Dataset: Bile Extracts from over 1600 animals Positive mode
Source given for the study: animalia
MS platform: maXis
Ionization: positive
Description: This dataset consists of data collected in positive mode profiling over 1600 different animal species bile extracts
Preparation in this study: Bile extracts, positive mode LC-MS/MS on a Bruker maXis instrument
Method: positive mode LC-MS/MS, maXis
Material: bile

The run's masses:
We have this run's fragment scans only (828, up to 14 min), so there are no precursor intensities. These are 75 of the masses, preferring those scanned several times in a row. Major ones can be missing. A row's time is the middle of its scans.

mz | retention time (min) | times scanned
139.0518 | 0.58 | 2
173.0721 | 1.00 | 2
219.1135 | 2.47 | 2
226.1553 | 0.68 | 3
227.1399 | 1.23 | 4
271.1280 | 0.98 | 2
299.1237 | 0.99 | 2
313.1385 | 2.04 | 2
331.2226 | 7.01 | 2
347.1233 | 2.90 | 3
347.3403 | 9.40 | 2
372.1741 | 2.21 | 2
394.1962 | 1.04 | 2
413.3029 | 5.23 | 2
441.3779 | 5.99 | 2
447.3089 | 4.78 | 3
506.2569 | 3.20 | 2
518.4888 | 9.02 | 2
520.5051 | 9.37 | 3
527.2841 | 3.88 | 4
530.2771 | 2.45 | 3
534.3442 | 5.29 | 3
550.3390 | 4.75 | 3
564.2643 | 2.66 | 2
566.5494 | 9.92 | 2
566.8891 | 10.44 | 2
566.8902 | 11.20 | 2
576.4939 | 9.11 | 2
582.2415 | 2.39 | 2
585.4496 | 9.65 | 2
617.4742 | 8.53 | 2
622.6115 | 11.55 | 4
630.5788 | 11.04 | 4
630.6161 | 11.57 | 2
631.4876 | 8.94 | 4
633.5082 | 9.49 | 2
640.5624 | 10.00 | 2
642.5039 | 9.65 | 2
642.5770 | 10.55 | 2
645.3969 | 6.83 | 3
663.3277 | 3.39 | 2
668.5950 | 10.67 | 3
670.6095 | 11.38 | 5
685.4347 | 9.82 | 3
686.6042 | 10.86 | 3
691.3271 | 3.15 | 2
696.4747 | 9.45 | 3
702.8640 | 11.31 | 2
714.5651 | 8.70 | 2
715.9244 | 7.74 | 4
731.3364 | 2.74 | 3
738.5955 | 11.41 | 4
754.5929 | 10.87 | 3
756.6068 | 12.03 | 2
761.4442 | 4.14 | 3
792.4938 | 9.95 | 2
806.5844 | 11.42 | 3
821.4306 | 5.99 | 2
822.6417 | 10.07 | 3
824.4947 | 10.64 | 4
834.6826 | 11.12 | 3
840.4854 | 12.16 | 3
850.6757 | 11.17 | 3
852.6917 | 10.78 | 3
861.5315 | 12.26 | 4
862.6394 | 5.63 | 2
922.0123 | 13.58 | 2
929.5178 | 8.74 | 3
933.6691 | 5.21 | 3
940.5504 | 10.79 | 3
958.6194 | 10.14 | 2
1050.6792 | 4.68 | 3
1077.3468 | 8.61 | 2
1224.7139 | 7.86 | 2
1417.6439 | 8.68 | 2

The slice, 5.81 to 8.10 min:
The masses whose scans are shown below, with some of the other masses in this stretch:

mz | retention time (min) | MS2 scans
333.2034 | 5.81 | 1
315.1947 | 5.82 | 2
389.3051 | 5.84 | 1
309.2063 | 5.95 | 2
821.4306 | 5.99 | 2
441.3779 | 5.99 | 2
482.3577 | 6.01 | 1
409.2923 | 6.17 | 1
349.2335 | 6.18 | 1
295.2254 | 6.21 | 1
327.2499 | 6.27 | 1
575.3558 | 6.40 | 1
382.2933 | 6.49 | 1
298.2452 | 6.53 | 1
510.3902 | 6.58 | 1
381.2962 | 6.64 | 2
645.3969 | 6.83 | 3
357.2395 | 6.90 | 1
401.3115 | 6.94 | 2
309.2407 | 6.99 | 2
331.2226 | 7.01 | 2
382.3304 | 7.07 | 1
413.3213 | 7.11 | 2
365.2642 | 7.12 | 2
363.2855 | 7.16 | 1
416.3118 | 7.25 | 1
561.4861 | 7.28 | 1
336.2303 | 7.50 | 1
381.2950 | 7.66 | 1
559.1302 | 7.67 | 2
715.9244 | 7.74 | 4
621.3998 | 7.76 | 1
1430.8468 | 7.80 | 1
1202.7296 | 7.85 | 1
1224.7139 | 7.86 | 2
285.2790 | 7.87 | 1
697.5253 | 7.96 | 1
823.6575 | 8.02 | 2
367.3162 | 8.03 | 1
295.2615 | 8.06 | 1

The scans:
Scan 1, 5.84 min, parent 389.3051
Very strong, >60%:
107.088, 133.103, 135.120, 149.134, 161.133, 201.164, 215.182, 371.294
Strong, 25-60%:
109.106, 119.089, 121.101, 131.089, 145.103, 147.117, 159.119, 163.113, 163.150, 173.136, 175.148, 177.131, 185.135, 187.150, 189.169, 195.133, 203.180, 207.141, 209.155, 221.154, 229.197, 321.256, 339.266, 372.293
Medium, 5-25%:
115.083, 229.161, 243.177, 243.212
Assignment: The ion is C25H41O3+. Confidence 1.00.
Possible structures for C25H42O4 [M+H-H2O]+ (probability):
Methyl Deoxycholate, COC(=O)CCC(C)C1CCC2C3CCC4CC(O)CCC4(C)C3CC(O)C12C: 0.23
COC1CCC2(C)C(CCC3C2CC(O)C2(C)C(C(C)CCC(=O)O)CCC32)C1: 0.03
other: 0.74
Peak formulas, by exact mass:
m/z 107.088 C8H11+
m/z 121.101 C9H13+
m/z 133.103 C10H13+
m/z 145.103 C11H13+
m/z 147.117 C11H15+
m/z 149.134 C11H17+
m/z 159.119 C12H15+
m/z 161.133 C12H17+
m/z 163.113 C11H15O+
m/z 163.150 C12H19+
m/z 175.148 C13H19+
m/z 185.135 C14H17+
m/z 187.150 C14H19+
m/z 201.164 C15H21+
m/z 203.180 C15H23+
m/z 207.141 C13H19O2+
m/z 209.155 C13H21O2+
m/z 215.182 C16H23+
m/z 221.154 C14H21O2+
m/z 229.161 C16H21O+
m/z 229.197 C17H25+
m/z 243.177 C17H23O+
m/z 243.212 C18H27+
m/z 321.256 C24H33+
m/z 339.266 C24H35O+
m/z 371.294 C25H39O2+

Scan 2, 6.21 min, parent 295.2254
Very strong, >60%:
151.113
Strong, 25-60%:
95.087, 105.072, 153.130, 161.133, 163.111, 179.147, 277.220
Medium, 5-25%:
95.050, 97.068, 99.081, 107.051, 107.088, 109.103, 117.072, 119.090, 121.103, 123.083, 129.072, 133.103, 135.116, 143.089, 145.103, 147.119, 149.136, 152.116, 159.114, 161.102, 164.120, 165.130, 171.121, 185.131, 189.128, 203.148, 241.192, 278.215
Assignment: The ion is C18H31O3+. Confidence 1.00.
Peak formulas, by exact mass:
m/z 95.050 C6H7O+
m/z 95.087 C7H11+
m/z 99.081 C6H11O+
m/z 105.072 C8H9+
m/z 107.088 C8H11+
m/z 109.103 C8H13+
m/z 117.072 C9H9+
m/z 121.103 C9H13+
m/z 129.072 C10H9+
m/z 133.103 C10H13+
m/z 135.116 C10H15+
m/z 145.103 C11H13+
m/z 151.113 C10H15O+
m/z 153.130 C10H17O+
m/z 161.133 C12H17+
m/z 163.111 C11H15O+
m/z 165.130 C11H17O+
m/z 277.220 C18H29O2+

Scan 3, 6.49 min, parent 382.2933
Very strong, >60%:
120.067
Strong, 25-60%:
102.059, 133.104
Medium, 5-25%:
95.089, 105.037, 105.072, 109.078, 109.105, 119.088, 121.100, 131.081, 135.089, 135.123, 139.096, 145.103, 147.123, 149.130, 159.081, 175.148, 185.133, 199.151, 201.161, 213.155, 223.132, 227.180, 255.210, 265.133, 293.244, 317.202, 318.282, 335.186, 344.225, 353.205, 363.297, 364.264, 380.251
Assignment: Tentative composition C22H40NO4+. Confidence 0.85.
Peak formulas, by exact mass:
m/z 105.072 C8H9+
m/z 119.088 C9H11+
m/z 120.067 C4H10NO3+
m/z 121.100 C9H13+
m/z 133.104 C10H13+
m/z 145.103 C11H13+
m/z 159.081 C11H11O+
m/z 175.148 C13H19+
m/z 185.133 C14H17+
m/z 223.132 C13H19O3+
m/z 255.210 C19H27+
m/z 318.282 C21H36NO+

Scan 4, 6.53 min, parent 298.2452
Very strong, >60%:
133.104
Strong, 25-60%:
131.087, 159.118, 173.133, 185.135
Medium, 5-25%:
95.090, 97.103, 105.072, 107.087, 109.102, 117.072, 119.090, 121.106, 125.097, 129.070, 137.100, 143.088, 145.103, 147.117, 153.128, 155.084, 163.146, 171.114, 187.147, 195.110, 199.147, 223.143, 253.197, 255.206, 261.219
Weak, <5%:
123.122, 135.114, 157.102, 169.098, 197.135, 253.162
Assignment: Fragments with one fitting formula: 97.103 C7H13+. Formula: undetermined. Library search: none.

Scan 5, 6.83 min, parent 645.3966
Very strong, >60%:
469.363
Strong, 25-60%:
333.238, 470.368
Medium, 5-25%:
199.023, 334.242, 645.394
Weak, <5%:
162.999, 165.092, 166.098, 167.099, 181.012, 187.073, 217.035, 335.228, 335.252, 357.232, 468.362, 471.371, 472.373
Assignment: Likely formula C35H58O9 ([M+Na]+, ion C35H58NaO9+). Confidence 0.94.
Peak formulas, by exact mass:
m/z 333.238 C19H34NaO3+
m/z 469.363 C29H50NaO3+
m/z 645.394 C35H58NaO9+ (precursor)

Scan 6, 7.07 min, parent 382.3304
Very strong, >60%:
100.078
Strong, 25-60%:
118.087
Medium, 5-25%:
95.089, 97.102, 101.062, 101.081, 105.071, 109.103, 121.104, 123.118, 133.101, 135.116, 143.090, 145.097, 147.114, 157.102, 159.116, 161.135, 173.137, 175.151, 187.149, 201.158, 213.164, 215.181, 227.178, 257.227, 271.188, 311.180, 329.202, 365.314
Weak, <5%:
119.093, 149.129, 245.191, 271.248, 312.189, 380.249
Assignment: Likely formula C23H43NO3 ([M+H]+, ion C23H44NO3+). Some main peaks are unassigned, so the spectrum may be mixed.

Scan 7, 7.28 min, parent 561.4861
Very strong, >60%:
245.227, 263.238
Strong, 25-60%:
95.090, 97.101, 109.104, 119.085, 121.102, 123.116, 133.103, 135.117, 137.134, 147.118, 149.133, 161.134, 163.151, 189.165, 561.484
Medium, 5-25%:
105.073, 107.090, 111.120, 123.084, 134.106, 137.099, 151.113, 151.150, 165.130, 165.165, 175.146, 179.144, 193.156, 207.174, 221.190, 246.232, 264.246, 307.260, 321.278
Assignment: The ion is C36H65O4+. Confidence 1.00.
Peak formulas, by exact mass:
m/z 97.101 C7H13+
m/z 119.085 C9H11+
m/z 121.102 C9H13+
m/z 123.116 C9H15+
m/z 133.103 C10H13+
m/z 135.117 C10H15+
m/z 137.134 C10H17+
m/z 147.118 C11H15+
m/z 149.133 C11H17+
m/z 151.113 C10H15O+
m/z 151.150 C11H19+
m/z 161.134 C12H17+
m/z 163.151 C12H19+
m/z 165.130 C11H17O+
m/z 165.165 C12H21+
m/z 179.144 C12H19O+
m/z 189.165 C14H21+
m/z 207.174 C14H23O+
m/z 221.190 C15H25O+
m/z 245.227 C18H29+
m/z 263.238 C18H31O+
m/z 321.278 C21H37O2+
m/z 561.484 C36H65O4+ (precursor)

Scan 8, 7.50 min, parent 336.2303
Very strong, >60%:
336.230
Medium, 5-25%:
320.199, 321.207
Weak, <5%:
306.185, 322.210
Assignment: Tentative composition C23H30NO+. Confidence 0.61.
Peak formulas, by exact mass:
m/z 306.185 C21H24NO+
m/z 320.199 C22H26NO+
m/z 336.230 C23H30NO+ (precursor)

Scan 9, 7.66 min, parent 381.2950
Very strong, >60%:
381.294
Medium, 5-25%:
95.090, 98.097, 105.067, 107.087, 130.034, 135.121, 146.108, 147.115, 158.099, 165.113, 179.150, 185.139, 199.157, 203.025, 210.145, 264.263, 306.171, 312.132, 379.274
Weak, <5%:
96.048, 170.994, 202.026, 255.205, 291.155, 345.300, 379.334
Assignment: The ion is C21H42NaO4+. Another ion of the same compound would help confirm this.

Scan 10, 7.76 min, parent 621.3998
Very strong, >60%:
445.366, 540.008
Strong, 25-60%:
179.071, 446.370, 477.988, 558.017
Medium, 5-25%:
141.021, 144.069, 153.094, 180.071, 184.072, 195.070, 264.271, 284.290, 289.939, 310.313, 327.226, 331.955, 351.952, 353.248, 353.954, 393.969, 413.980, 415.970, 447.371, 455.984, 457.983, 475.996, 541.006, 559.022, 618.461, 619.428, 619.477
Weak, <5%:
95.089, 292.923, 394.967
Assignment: Tentative composition C35H57O9+. Some main peaks are unassigned, so the spectrum may be mixed.

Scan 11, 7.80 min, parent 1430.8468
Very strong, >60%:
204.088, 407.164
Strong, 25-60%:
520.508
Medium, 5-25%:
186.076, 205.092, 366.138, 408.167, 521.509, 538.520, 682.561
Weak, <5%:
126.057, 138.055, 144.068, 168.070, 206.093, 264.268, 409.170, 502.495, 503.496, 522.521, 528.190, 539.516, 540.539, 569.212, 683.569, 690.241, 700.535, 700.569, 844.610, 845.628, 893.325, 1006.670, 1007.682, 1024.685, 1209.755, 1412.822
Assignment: Likely formula C68H123N3O28 ([M+H]+, ion C68H124N3O28+). Confidence 0.97. Likely class: Sphingolipids.
Possible structures for C68H123N3O28 [M+H]+ (probability):
Forssman d18:1/16:0, CCCCCCCCCCCCCC=CC(O)C(COC1OC(CO)C(OC2OC(CO)C(OC3OC(CO)C(O)C(OC4OC(CO)C(O)C(OC5OC(CO)C(O)C(O)C5NC(C)=O)C4NC(C)=O)C3O)C(O)C2O)C(O)C1O)NC(=O)CCCCCCCCCCCCCCC: 0.19
i-Forssman d18:1/16:0, CCCCCCCCCCCCCC=CC(O)C(COC1OC(CO)C(OC2OC(CO)C(O)C(OC3OC(CO)C(O)C(OC4OC(CO)C(O)C(OC5OC(CO)C(O)C(O)C5NC(C)=O)C4NC(C)=O)C3O)C2O)C(O)C1O)NC(=O)CCCCCCCCCCCCCCC: 0.17
CCCCCCCCCCCCCC=CC(O)C(COC1OC(CO)C(OC2OC(CO)C(OC3OC(CO)C(O)C(OC4OC(COC5OC(CO)C(O)C(O)C5NC(C)=O)C(O)C(O)C4NC(C)=O)C3O)C(O)C2O)C(O)C1O)NC(=O)CCCCCCCCCCCCCCC: 0.04
other: 0.60
Peak formulas, by exact mass:
m/z 126.057 C6H8NO2+
m/z 186.076 C8H12NO4+
m/z 204.088 C8H14NO5+

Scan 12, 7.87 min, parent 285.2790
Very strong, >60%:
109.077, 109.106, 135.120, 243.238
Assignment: Tentative composition C18H37O2+.

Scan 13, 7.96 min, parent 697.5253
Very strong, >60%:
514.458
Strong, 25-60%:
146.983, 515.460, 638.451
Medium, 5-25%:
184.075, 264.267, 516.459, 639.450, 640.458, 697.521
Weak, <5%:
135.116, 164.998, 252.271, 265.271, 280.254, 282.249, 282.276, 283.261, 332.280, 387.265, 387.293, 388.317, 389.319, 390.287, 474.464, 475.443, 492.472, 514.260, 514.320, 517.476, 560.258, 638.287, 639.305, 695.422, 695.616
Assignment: Likely formula C37H75N2O6P ([M+Na]+, ion C37H75N2NaO6P+). Confidence 0.97. Likely class: Sphingolipids.
Peak formulas, by exact mass:
m/z 388.317 C23H43NNaO2+
m/z 638.451 C34H66NNaO6P+
m/z 639.450 C33H65N2NaO6P+
m/z 697.521 C37H75N2NaO6P+ (precursor)

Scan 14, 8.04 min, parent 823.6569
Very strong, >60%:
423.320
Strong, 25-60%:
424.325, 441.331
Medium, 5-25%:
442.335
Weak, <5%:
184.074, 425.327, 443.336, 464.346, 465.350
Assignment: The ion is C54H88NaO4+.

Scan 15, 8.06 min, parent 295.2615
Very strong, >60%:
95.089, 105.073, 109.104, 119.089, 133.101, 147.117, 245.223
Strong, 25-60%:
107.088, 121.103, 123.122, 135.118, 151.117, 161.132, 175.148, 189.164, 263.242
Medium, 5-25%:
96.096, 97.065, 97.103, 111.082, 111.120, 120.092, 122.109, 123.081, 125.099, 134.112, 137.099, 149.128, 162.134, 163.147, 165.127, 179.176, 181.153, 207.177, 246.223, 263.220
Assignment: The ion is C19H35O2+. A better scan would help confirm this. Some main peaks are unassigned, so the spectrum may be mixed.

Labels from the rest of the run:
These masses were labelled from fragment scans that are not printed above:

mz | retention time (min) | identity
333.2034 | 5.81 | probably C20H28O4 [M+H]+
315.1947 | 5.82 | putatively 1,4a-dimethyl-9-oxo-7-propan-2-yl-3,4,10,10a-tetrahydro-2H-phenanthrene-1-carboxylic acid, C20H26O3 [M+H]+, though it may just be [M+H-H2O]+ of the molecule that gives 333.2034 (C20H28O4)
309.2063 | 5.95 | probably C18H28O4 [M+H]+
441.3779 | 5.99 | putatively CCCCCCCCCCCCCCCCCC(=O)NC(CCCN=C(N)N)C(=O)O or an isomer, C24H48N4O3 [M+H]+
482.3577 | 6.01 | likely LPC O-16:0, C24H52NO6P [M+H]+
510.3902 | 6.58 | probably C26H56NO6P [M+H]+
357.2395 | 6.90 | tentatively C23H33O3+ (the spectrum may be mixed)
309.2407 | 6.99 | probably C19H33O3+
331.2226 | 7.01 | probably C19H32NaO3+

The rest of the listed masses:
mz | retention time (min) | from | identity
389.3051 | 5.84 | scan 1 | C25H41O3+
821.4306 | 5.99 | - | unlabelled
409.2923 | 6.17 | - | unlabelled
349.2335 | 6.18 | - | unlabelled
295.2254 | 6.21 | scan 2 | C18H31O3+
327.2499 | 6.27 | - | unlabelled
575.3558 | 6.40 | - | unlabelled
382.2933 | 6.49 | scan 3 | tentatively C22H40NO4+
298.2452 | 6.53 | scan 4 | unlabelled
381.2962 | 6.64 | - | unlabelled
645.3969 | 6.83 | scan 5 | probably C35H58O9 [M+Na]+
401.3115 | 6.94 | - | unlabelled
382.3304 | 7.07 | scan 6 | probably C23H43NO3 [M+H]+ (the spectrum may be mixed)
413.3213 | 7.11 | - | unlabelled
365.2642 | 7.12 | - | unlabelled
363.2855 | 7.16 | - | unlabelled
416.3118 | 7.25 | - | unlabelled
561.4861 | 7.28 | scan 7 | C36H65O4+
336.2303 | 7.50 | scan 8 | tentatively C23H30NO+
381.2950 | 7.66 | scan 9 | probably C21H42NaO4+
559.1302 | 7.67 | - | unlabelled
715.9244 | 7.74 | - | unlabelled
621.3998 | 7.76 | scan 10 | tentatively C35H57O9+ (the spectrum may be mixed)
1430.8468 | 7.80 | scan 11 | probably C68H123N3O28 [M+H]+
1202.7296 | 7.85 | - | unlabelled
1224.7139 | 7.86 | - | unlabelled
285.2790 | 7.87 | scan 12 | tentatively C18H37O2+
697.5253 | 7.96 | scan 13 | probably C37H75N2O6P [M+Na]+
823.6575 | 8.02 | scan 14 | probably C54H88NaO4+
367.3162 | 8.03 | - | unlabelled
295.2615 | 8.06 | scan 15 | probably C19H35O2+ (the spectrum may be mixed)